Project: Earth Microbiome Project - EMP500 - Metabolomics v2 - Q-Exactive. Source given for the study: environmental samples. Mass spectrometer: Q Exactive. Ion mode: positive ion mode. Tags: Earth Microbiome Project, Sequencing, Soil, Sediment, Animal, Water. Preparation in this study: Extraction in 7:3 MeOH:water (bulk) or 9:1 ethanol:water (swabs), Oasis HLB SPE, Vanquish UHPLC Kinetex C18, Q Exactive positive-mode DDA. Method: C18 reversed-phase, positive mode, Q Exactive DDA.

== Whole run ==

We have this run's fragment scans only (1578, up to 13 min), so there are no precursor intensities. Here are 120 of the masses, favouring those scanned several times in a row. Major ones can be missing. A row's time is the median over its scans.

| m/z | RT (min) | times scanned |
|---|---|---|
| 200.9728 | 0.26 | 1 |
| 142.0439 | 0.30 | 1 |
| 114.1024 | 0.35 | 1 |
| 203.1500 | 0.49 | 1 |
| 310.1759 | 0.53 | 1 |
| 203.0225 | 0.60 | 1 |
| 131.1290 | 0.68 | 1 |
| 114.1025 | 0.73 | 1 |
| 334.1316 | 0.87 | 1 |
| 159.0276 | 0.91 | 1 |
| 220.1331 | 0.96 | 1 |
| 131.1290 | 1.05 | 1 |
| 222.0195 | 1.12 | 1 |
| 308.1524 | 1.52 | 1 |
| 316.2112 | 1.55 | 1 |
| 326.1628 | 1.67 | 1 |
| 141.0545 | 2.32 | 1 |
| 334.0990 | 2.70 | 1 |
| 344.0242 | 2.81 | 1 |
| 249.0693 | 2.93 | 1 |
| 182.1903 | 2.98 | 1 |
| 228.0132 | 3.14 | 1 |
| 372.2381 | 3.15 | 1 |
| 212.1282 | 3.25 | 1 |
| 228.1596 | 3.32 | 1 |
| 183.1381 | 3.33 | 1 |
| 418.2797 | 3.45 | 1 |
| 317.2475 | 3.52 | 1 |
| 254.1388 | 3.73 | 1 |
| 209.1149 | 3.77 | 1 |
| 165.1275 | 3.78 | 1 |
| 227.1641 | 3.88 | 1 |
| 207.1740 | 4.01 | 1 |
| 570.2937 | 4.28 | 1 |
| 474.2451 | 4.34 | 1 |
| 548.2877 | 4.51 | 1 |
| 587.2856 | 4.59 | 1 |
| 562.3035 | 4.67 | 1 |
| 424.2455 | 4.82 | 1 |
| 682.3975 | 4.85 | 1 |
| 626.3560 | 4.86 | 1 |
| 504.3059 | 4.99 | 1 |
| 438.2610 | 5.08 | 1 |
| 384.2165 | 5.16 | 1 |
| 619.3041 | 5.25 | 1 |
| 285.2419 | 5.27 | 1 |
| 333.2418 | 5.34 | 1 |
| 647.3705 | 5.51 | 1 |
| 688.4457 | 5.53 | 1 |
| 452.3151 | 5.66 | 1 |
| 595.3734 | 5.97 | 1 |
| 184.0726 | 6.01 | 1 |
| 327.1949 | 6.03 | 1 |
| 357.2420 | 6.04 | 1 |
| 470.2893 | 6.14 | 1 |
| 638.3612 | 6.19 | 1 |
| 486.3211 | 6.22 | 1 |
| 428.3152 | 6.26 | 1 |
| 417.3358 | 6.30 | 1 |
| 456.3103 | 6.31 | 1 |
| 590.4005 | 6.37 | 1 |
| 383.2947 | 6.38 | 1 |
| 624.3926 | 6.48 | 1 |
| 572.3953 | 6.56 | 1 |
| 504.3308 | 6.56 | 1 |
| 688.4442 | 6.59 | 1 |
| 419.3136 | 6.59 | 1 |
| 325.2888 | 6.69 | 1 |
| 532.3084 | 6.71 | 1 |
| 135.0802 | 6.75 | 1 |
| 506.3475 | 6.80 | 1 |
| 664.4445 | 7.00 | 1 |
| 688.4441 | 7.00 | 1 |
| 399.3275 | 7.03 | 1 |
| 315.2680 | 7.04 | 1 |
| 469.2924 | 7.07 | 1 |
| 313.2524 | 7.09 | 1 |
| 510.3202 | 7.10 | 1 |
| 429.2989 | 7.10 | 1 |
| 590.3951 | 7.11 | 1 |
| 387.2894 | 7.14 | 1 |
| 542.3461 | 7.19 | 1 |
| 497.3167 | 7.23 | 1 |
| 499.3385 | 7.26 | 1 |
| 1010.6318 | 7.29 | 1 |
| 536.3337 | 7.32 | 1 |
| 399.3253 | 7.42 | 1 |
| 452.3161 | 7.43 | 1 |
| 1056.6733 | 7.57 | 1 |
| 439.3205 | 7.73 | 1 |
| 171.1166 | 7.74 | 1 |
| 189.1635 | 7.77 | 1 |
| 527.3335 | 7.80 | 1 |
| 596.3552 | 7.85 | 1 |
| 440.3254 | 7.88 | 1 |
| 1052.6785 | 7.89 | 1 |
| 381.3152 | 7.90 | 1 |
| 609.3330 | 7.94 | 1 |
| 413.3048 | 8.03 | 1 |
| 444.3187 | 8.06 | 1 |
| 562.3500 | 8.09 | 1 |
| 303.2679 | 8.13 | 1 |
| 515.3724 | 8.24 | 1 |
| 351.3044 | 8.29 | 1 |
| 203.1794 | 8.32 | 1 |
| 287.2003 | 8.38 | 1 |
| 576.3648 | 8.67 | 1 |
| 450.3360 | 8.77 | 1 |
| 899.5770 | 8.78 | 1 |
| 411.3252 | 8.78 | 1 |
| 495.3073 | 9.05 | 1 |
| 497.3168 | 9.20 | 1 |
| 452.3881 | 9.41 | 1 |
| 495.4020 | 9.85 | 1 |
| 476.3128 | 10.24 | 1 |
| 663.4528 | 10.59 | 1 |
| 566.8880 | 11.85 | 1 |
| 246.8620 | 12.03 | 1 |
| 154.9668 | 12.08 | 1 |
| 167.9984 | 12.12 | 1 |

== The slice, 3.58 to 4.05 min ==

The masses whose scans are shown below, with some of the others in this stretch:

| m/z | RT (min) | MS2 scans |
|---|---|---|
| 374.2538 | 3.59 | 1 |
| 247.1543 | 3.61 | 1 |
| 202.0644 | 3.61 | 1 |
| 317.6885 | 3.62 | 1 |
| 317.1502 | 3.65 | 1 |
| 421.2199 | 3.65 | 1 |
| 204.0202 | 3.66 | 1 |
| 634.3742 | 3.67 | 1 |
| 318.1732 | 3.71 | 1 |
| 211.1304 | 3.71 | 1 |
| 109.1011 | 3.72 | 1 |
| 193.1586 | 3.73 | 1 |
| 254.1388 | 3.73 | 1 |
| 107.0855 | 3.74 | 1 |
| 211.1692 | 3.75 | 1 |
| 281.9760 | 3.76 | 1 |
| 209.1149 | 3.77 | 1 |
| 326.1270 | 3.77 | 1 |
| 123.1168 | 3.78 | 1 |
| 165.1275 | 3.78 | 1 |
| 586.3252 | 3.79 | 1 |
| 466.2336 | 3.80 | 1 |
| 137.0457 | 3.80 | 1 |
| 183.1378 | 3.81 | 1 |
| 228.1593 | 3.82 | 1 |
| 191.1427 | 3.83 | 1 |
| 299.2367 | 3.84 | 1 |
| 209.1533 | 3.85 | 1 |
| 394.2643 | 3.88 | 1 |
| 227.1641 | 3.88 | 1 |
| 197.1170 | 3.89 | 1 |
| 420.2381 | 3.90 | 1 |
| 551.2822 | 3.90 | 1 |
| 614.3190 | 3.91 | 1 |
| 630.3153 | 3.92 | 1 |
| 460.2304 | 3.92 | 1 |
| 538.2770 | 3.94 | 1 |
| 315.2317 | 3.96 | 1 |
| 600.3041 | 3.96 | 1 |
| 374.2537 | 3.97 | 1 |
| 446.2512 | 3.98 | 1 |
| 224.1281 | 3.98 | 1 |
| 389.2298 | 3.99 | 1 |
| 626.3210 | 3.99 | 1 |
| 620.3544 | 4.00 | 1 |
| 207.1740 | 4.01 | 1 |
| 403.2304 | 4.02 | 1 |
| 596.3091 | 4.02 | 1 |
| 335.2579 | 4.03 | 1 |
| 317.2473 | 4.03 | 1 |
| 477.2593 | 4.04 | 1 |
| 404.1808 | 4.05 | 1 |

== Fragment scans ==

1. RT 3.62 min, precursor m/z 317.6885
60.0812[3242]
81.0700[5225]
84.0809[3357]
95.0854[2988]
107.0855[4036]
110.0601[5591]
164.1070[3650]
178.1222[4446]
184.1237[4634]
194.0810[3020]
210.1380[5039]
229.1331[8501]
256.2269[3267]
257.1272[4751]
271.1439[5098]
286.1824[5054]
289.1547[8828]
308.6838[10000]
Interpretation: Low-mass fragments fit 110.0601 C6H8NO+, 107.0855 C8H11+, 95.0854 C7H11+, 84.0809 C5H10N+, 81.0700 C6H9+, 60.0812 C3H10N+. Possible markers: 84.0809 (lysine or pipecolate immonium). Formula: undetermined. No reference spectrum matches.

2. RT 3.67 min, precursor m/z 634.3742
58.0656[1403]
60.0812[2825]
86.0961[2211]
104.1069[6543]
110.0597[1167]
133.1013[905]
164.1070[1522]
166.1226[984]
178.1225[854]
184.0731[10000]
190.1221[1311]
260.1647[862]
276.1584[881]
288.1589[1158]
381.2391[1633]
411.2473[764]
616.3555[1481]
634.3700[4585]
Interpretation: Low-mass fragments fit 166.1226 C10H16NO+, 164.1070 C10H14NO+, 110.0597 C6H8NO+, 104.1069 C5H14NO+, 86.0961 C5H12N+, 60.0812 C3H10N+, 58.0656 C3H8N+. Possible markers: 104.1069 (choline). Formula: undetermined. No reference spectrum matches.

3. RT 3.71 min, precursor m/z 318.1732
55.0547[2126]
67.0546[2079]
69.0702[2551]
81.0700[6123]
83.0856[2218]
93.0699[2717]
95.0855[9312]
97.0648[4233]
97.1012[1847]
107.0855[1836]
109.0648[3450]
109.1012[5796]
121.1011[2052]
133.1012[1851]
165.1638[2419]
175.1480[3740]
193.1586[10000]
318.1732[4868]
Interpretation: Likely formula C15H27NO4S ([M+H]+, ion C15H28NO4S+). (p = 0.84).
Assigned peaks: 318.1732: precursor | 193.1586: C13H21O+ | 175.1480: C13H19+ | 165.1638: C12H21+ | 109.1012: C8H13+ | 109.0648: C7H9O+ | 107.0855: C8H11+ | 97.1012: C7H13+ | 97.0648: C6H9O+ | 95.0855: C7H11+ | 93.0699: C7H9+ | 83.0856: C6H11+ | 81.0700: C6H9+ | 69.0702: C5H9+ | 67.0546: C5H7+ | 55.0547: C4H7+

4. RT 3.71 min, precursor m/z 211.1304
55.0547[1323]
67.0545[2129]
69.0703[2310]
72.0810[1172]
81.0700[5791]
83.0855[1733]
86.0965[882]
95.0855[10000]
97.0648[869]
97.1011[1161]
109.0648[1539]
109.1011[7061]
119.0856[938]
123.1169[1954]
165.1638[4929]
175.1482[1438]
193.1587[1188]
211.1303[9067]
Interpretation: Ion formula probably C10H20NaO3+. This spectrum alone may not be enough to confirm it. (p = 0.74).
Assigned peaks: 211.1303: precursor | 119.0856: C9H11+ | 109.1011: C8H13+ | 109.0648: C7H9O+ | 97.1011: C7H13+ | 97.0648: C6H9O+ | 95.0855: C7H11+ | 83.0855: C6H11+ | 81.0700: C6H9+ | 69.0703: C5H9+ | 67.0545: C5H7+ | 55.0547: C4H7+

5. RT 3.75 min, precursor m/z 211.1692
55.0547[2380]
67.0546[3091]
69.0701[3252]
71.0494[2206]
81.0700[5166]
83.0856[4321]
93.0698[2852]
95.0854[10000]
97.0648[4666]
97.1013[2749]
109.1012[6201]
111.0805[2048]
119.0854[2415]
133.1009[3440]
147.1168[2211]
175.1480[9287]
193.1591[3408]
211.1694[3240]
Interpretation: Likely the lipid FA 13:1;O (C13H24O3, [M+H-H2O]+). (p = 0.74).
Assigned peaks: 211.1694: precursor | 193.1591: C13H21O+ | 175.1480: C13H19+ | 147.1168: C11H15+ | 111.0805: C7H11O+ | 109.1012: C8H13+ | 97.1013: C7H13+ | 97.0648: C6H9O+ | 95.0854: C7H11+ | 93.0698: C7H9+ | 83.0856: C6H11+ | 81.0700: C6H9+ | 71.0494: C4H7O+ | 69.0701: C5H9+ | 67.0546: C5H7+ | 55.0547: C4H7+

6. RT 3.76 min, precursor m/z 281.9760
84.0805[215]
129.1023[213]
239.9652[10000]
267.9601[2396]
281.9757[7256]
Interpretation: Likely formula C11H8BrNO3 ([M+H]+, ion C11H9BrNO3+). (p = 0.81).
Assigned peaks: 281.9757: precursor | 267.9601: C10H7BrNO3+ | 239.9652: C9H7BrNO2+
Structure candidates for C11H8BrNO3 [M+H]+, most likely first: methyl 8-bromo-5-hydroxyisoquinoline-3-carboxylate, COC(=O)c1cc2c(O)ccc(Br)c2cn1 (0.12) | methyl 5-bromo-8-hydroxyisoquinoline-3-carboxylate, COC(=O)c1cc2c(Br)ccc(O)c2cn1 (0.05) | none of these (0.83)

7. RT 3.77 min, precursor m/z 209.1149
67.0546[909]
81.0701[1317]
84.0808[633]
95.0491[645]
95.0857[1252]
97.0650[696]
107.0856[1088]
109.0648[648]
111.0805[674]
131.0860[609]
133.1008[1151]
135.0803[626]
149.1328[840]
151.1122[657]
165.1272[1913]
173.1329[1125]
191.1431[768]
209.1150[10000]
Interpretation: Low-mass fragments fit 135.0803 C9H11O+, 111.0805 C7H11O+, 97.0650 C6H9O+, 95.0857 C7H11+, 84.0808 C5H10N+, 81.0701 C6H9+, 67.0546 C5H7+. Possible markers: 84.0808 (lysine or pipecolate immonium). Formula: undetermined. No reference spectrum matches.

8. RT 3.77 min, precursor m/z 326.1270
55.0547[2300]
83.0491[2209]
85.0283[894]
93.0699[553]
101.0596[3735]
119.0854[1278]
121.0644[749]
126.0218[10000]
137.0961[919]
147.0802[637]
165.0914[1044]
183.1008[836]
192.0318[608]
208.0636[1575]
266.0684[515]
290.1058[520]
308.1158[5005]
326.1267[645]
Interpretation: Likely formula C12H23NO7S ([M+H]+, ion C12H24NO7S+). (p = 0.86).
Assigned peaks: 326.1267: precursor | 308.1158: C12H22NO6S+ | 290.1058: C12H20NO5S+ | 266.0684: C9H16NO6S+ | 208.0636: C7H14NO4S+ | 192.0318: C6H10NO4S+ | 183.1008: C10H15O3+ | 165.0914: C10H13O2+ | 147.0802: C10H11O+ | 137.0961: C9H13O+ | 126.0218: C2H8NO3S+ | 121.0644: C8H9O+ | 119.0854: C9H11+ | 101.0596: C5H9O2+ | 93.0699: C7H9+ | 85.0283: C4H5O2+ | 83.0491: C5H7O+ | 55.0547: C4H7+

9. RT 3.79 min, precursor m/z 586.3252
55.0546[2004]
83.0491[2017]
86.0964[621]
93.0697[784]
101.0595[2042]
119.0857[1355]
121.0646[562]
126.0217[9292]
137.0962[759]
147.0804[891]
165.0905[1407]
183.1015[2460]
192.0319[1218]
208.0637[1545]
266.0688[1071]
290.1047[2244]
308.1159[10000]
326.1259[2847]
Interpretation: Low-mass fragments fit 137.0962 C9H13O+, 121.0646 C8H9O+, 119.0857 C9H11+, 101.0595 C5H9O2+, 93.0697 C7H9+, 86.0964 C5H12N+, 83.0491 C5H7O+, 55.0546 C4H7+. Candidate ion formulas, none certain: C26H52NO11S+ 0.10. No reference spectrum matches.

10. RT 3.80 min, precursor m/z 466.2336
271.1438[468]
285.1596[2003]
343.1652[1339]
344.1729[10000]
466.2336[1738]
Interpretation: Candidate ion formulas, none certain: C26H32N3O5+ 0.85. If right, neutral C26H31N3O5, [M+H]+. Assuming C26H32N3O5+: peaks explained: 343.1652 C19H23N2O4+, 285.1596 C17H21N2O2+, 271.1438 C16H19N2O2+. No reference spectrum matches.

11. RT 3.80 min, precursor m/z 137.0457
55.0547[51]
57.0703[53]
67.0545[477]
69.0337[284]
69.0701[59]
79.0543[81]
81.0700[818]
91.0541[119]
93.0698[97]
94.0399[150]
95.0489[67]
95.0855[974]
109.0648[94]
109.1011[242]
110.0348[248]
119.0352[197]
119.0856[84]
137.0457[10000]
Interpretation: Likely formula C5H4N4O ([M+H]+, ion C5H5N4O+).

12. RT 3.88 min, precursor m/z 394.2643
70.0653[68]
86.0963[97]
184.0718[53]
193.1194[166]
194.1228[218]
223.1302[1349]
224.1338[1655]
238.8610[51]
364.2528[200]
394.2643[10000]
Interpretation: Precursor loses CH2O to 364.2528. Low-mass fragments fit 86.0963 C5H12N+. Formula: undetermined. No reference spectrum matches.

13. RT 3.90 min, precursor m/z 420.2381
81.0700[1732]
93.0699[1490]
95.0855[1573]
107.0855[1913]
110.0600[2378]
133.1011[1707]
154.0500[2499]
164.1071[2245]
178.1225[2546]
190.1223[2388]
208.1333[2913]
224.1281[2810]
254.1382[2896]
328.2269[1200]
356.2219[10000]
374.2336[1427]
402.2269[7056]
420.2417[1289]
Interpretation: Likely formula C23H33NO6 ([M+H]+, ion C23H34NO6+). (p = 0.80).
Assigned peaks: 420.2417: precursor | 402.2269: C23H32NO5+ | 374.2336: C22H32NO4+ | 356.2219: C22H30NO3+ | 328.2269: C21H30NO2+ | 254.1382: C13H20NO4+ | 224.1281: C12H18NO3+ | 208.1333: C12H18NO2+ | 190.1223: C12H16NO+ | 178.1225: C11H16NO+ | 164.1071: C10H14NO+ | 154.0500: C7H8NO3+ | 110.0600: C6H8NO+ | 107.0855: C8H11+ | 95.0855: C7H11+ | 93.0699: C7H9+ | 81.0700: C6H9+

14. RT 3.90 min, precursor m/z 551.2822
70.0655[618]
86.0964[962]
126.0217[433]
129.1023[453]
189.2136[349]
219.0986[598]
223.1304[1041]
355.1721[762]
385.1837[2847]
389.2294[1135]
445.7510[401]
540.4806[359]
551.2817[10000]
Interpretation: Precursor loses C6H10O5 to 389.2294. Low-mass fragments fit 129.1023 C6H13N2O+, 86.0964 C5H12N+, 70.0655 C4H8N+. Possible markers: 86.0964 (leucine or isoleucine immonium), 70.0655 (proline immonium). Candidate ion formulas, none certain: C25H39N6O8+ 0.14. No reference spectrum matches.

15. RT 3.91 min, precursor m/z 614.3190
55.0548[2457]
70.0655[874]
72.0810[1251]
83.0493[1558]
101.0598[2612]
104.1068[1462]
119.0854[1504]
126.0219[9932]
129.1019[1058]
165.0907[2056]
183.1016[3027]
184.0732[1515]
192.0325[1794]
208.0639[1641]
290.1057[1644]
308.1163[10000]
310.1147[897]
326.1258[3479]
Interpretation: Low-mass fragments fit 129.1019 C6H13N2O+, 119.0854 C9H11+, 104.1068 C5H14NO+, 101.0598 C5H9O2+, 83.0493 C5H7O+, 72.0810 C4H10N+, 70.0655 C4H8N+, 55.0548 C4H7+. Formula: undetermined. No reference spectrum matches.

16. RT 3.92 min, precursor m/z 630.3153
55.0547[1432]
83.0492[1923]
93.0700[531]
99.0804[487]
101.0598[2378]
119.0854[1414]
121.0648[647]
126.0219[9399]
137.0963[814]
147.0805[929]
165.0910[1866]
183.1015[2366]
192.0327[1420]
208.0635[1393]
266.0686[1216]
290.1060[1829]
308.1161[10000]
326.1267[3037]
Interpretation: Ion formula probably C34H45N3NaO7+. This ion alone may not settle the call. (p = 0.80).
Assigned peaks: 326.1267: C19H17N3NaO+ | 308.1161: C19H15N3Na+ | 266.0686: C16H9N3Na+ | 208.0635: C13H8N2O+• | 183.1015: C10H15O3+ | 165.0910: C10H13O2+ | 147.0805: C10H11O+ | 137.0963: C9H13O+ | 121.0648: C8H9O+ | 119.0854: C9H11+ | 101.0598: C5H9O2+ | 99.0804: C6H11O+ | 93.0700: C7H9+ | 83.0492: C5H7O+ | 55.0547: C4H7+

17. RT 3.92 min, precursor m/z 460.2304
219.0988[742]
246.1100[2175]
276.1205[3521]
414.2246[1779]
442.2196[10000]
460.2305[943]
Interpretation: Likely formula C23H35NO7 ([M+Na]+, ion C23H35NNaO7+). (p = 0.82).
Assigned peaks: 460.2305: precursor | 442.2196: C23H33NNaO6+ | 414.2246: C22H33NNaO5+ | 276.1205: C13H19NNaO4+ | 246.1100: C12H17NNaO3+ | 219.0988: C11H16NaO3+

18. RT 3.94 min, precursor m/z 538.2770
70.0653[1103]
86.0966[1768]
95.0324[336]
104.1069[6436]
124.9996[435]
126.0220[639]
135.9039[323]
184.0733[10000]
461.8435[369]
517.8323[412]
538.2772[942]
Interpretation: Low-mass fragments fit 104.1069 C5H14NO+, 86.0966 C5H12N+, 70.0653 C4H8N+. Possible markers: 104.1069 (choline). Formula: undetermined. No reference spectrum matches.

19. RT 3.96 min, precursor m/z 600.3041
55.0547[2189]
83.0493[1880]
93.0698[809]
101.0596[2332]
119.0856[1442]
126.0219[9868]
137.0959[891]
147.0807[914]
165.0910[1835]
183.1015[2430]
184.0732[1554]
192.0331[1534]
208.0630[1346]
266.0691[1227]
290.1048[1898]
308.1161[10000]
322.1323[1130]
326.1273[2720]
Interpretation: Candidate ion formulas, none certain: C26H50NO12S+ 0.86. Assuming C26H50NO12S+: assigned product ions: 326.1273 C12H24NO7S+, 322.1323 C13H24NO6S+, 308.1161 C12H22NO6S+, 290.1048 C12H20NO5S+, 266.0691 C9H16NO6S+, 208.0630 C7H14NO4S+, 192.0331 C6H10NO4S+, 183.1015 C10H15O3+, 165.0910 C10H13O2+, 147.0807 C10H11O+, 137.0959 C9H13O+, 119.0856 C9H11+, 101.0596 C5H9O2+, 93.0698 C7H9+, 83.0493 C5H7O+, 55.0547 C4H7+. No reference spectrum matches.

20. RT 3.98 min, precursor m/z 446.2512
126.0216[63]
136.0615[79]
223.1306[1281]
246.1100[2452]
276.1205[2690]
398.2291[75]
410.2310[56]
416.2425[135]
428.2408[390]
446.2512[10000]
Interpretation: Likely formula C23H37NO6 ([M+Na]+, ion C23H37NNaO6+). (p = 0.89).
Assigned peaks: 446.2512: precursor | 428.2408: C23H35NNaO5+ | 276.1205: C13H19NNaO4+ | 246.1100: C12H17NNaO3+ | 223.1306: C11H20NaO3+

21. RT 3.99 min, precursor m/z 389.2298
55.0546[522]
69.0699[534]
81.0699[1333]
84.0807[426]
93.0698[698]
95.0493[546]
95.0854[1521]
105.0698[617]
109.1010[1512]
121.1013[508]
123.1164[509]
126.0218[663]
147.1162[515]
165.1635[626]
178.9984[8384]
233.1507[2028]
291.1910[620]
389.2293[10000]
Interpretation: Ion formula probably C21H34NaO5+.

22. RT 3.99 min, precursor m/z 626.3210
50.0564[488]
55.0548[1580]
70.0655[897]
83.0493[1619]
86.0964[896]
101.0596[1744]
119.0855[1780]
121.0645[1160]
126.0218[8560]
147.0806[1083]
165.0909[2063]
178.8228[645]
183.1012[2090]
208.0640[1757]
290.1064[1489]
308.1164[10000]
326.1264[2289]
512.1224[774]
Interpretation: Low-mass fragments fit 121.0645 C8H9O+, 119.0855 C9H11+, 101.0596 C5H9O2+, 86.0964 C5H12N+, 83.0493 C5H7O+, 70.0655 C4H8N+. Formula: undetermined. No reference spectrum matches.

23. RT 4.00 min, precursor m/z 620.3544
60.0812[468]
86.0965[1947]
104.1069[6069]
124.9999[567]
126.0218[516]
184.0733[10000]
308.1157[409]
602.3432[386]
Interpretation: Ion formula probably C30H55NO10P+. (p = 0.74).
Assigned peaks: 184.0733: C5H15NO4P+ | 124.9999: C2H6O4P+ | 104.1069: C5H14NO+ | 86.0965: C5H12N+ | 60.0812: C3H10N+

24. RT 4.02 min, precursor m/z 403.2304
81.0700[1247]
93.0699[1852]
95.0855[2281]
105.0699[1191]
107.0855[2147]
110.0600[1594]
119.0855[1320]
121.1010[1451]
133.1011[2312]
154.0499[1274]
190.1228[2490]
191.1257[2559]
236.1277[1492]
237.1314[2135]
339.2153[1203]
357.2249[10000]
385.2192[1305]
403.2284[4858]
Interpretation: Precursor loses H2O to 385.2192, CH2O2 to 357.2249, CH2O2 + H2O to 339.2153. Low-mass fragments fit 154.0499 C7H8NO3+, 119.0855 C9H11+, 110.0600 C6H8NO+, 107.0855 C8H11+, 105.0699 C8H9+, 95.0855 C7H11+, 93.0699 C7H9+, 81.0700 C6H9+. Formula: undetermined. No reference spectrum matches.

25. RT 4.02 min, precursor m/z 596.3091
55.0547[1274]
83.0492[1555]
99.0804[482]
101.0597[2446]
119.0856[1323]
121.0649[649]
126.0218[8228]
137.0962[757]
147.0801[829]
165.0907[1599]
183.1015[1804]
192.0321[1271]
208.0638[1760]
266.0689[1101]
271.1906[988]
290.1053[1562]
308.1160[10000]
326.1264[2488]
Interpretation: Candidate ion formulas, none certain: C27H50NO11S+ 0.79. Assuming C27H50NO11S+: assigned ions: 326.1264 C12H24NO7S+, 308.1160 C12H22NO6S+, 290.1053 C12H20NO5S+, 271.1906 C15H27O4+, 266.0689 C9H16NO6S+, 208.0638 C7H14NO4S+, 192.0321 C6H10NO4S+, 183.1015 C10H15O3+, 165.0907 C10H13O2+, 147.0801 C10H11O+, 137.0962 C9H13O+, 121.0649 C8H9O+, 119.0856 C9H11+, 101.0597 C5H9O2+, 99.0804 C6H11O+, 83.0492 C5H7O+, 55.0547 C4H7+. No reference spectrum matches.

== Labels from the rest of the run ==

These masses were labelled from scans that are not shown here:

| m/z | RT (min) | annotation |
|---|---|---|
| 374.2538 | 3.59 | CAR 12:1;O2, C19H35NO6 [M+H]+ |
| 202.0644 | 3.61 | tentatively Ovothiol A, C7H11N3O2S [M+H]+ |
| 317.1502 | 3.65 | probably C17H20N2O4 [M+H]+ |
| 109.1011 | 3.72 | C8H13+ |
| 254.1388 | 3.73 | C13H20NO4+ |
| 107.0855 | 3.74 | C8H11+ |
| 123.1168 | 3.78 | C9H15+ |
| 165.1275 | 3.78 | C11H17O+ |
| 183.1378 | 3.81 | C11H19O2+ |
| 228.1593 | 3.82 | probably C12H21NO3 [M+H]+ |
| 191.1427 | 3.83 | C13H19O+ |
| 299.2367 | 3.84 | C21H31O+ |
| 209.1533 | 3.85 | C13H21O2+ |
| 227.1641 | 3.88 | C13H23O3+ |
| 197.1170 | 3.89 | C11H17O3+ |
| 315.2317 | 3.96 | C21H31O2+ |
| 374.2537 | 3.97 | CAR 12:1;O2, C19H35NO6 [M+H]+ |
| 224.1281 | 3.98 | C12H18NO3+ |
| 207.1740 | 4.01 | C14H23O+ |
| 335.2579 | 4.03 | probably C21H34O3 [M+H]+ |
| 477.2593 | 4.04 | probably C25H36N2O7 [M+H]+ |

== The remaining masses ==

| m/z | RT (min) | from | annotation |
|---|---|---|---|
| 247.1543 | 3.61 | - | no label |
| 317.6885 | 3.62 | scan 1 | no label |
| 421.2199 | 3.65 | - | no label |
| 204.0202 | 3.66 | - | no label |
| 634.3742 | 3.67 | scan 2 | no label |
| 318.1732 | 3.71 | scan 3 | probably C15H27NO4S [M+H]+ |
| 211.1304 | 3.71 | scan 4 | tentatively C10H20NaO3+ |
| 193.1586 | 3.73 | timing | probably [M+H-2H2O]+ of the molecule that gives 211.1692 (likely FA 13:1;O) |
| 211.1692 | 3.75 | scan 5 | likely FA 13:1;O, C13H24O3 [M+H-H2O]+ |
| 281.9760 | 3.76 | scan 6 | probably C11H8BrNO3 [M+H]+ |
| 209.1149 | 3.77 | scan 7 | no label |
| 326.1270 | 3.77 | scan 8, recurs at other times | probably C12H23NO7S [M+H]+ (perhaps background, or a peak's tail) |
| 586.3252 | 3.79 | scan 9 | no label |
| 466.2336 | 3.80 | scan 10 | no label |
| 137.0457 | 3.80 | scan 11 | probably C5H4N4O [M+H]+ |
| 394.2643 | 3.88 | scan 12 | no label |
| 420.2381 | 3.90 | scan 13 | probably C23H33NO6 [M+H]+ |
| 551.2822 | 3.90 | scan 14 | no label |
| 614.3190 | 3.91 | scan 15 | no label |
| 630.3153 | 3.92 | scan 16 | tentatively C34H45N3NaO7+ |
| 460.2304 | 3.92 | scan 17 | probably C23H35NO7 [M+Na]+ |
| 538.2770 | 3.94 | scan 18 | no label |
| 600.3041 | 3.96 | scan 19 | no label |
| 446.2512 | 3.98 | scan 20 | probably C23H37NO6 [M+Na]+ |
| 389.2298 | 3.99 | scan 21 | tentatively C21H34NaO5+ |
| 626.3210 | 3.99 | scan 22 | no label |
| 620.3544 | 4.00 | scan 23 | tentatively C30H55NO10P+ |
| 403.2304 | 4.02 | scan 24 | no label |
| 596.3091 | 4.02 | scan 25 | no label |
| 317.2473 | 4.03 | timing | probably [M+H-H2O]+ of the molecule that gives 335.2579 (C21H34O3) |
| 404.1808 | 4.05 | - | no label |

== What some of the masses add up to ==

- At 3.75 min, 2 masses probably come from one molecule, likely FA 13:1;O (C13H24O3): 211.1692 [M+H-H2O]+ and 193.1586 [M+H-2H2O]+.
- At 4.03 min, 2 masses probably come from one molecule, C21H34O3: 335.2579 [M+H]+ and 317.2473 [M+H-H2O]+.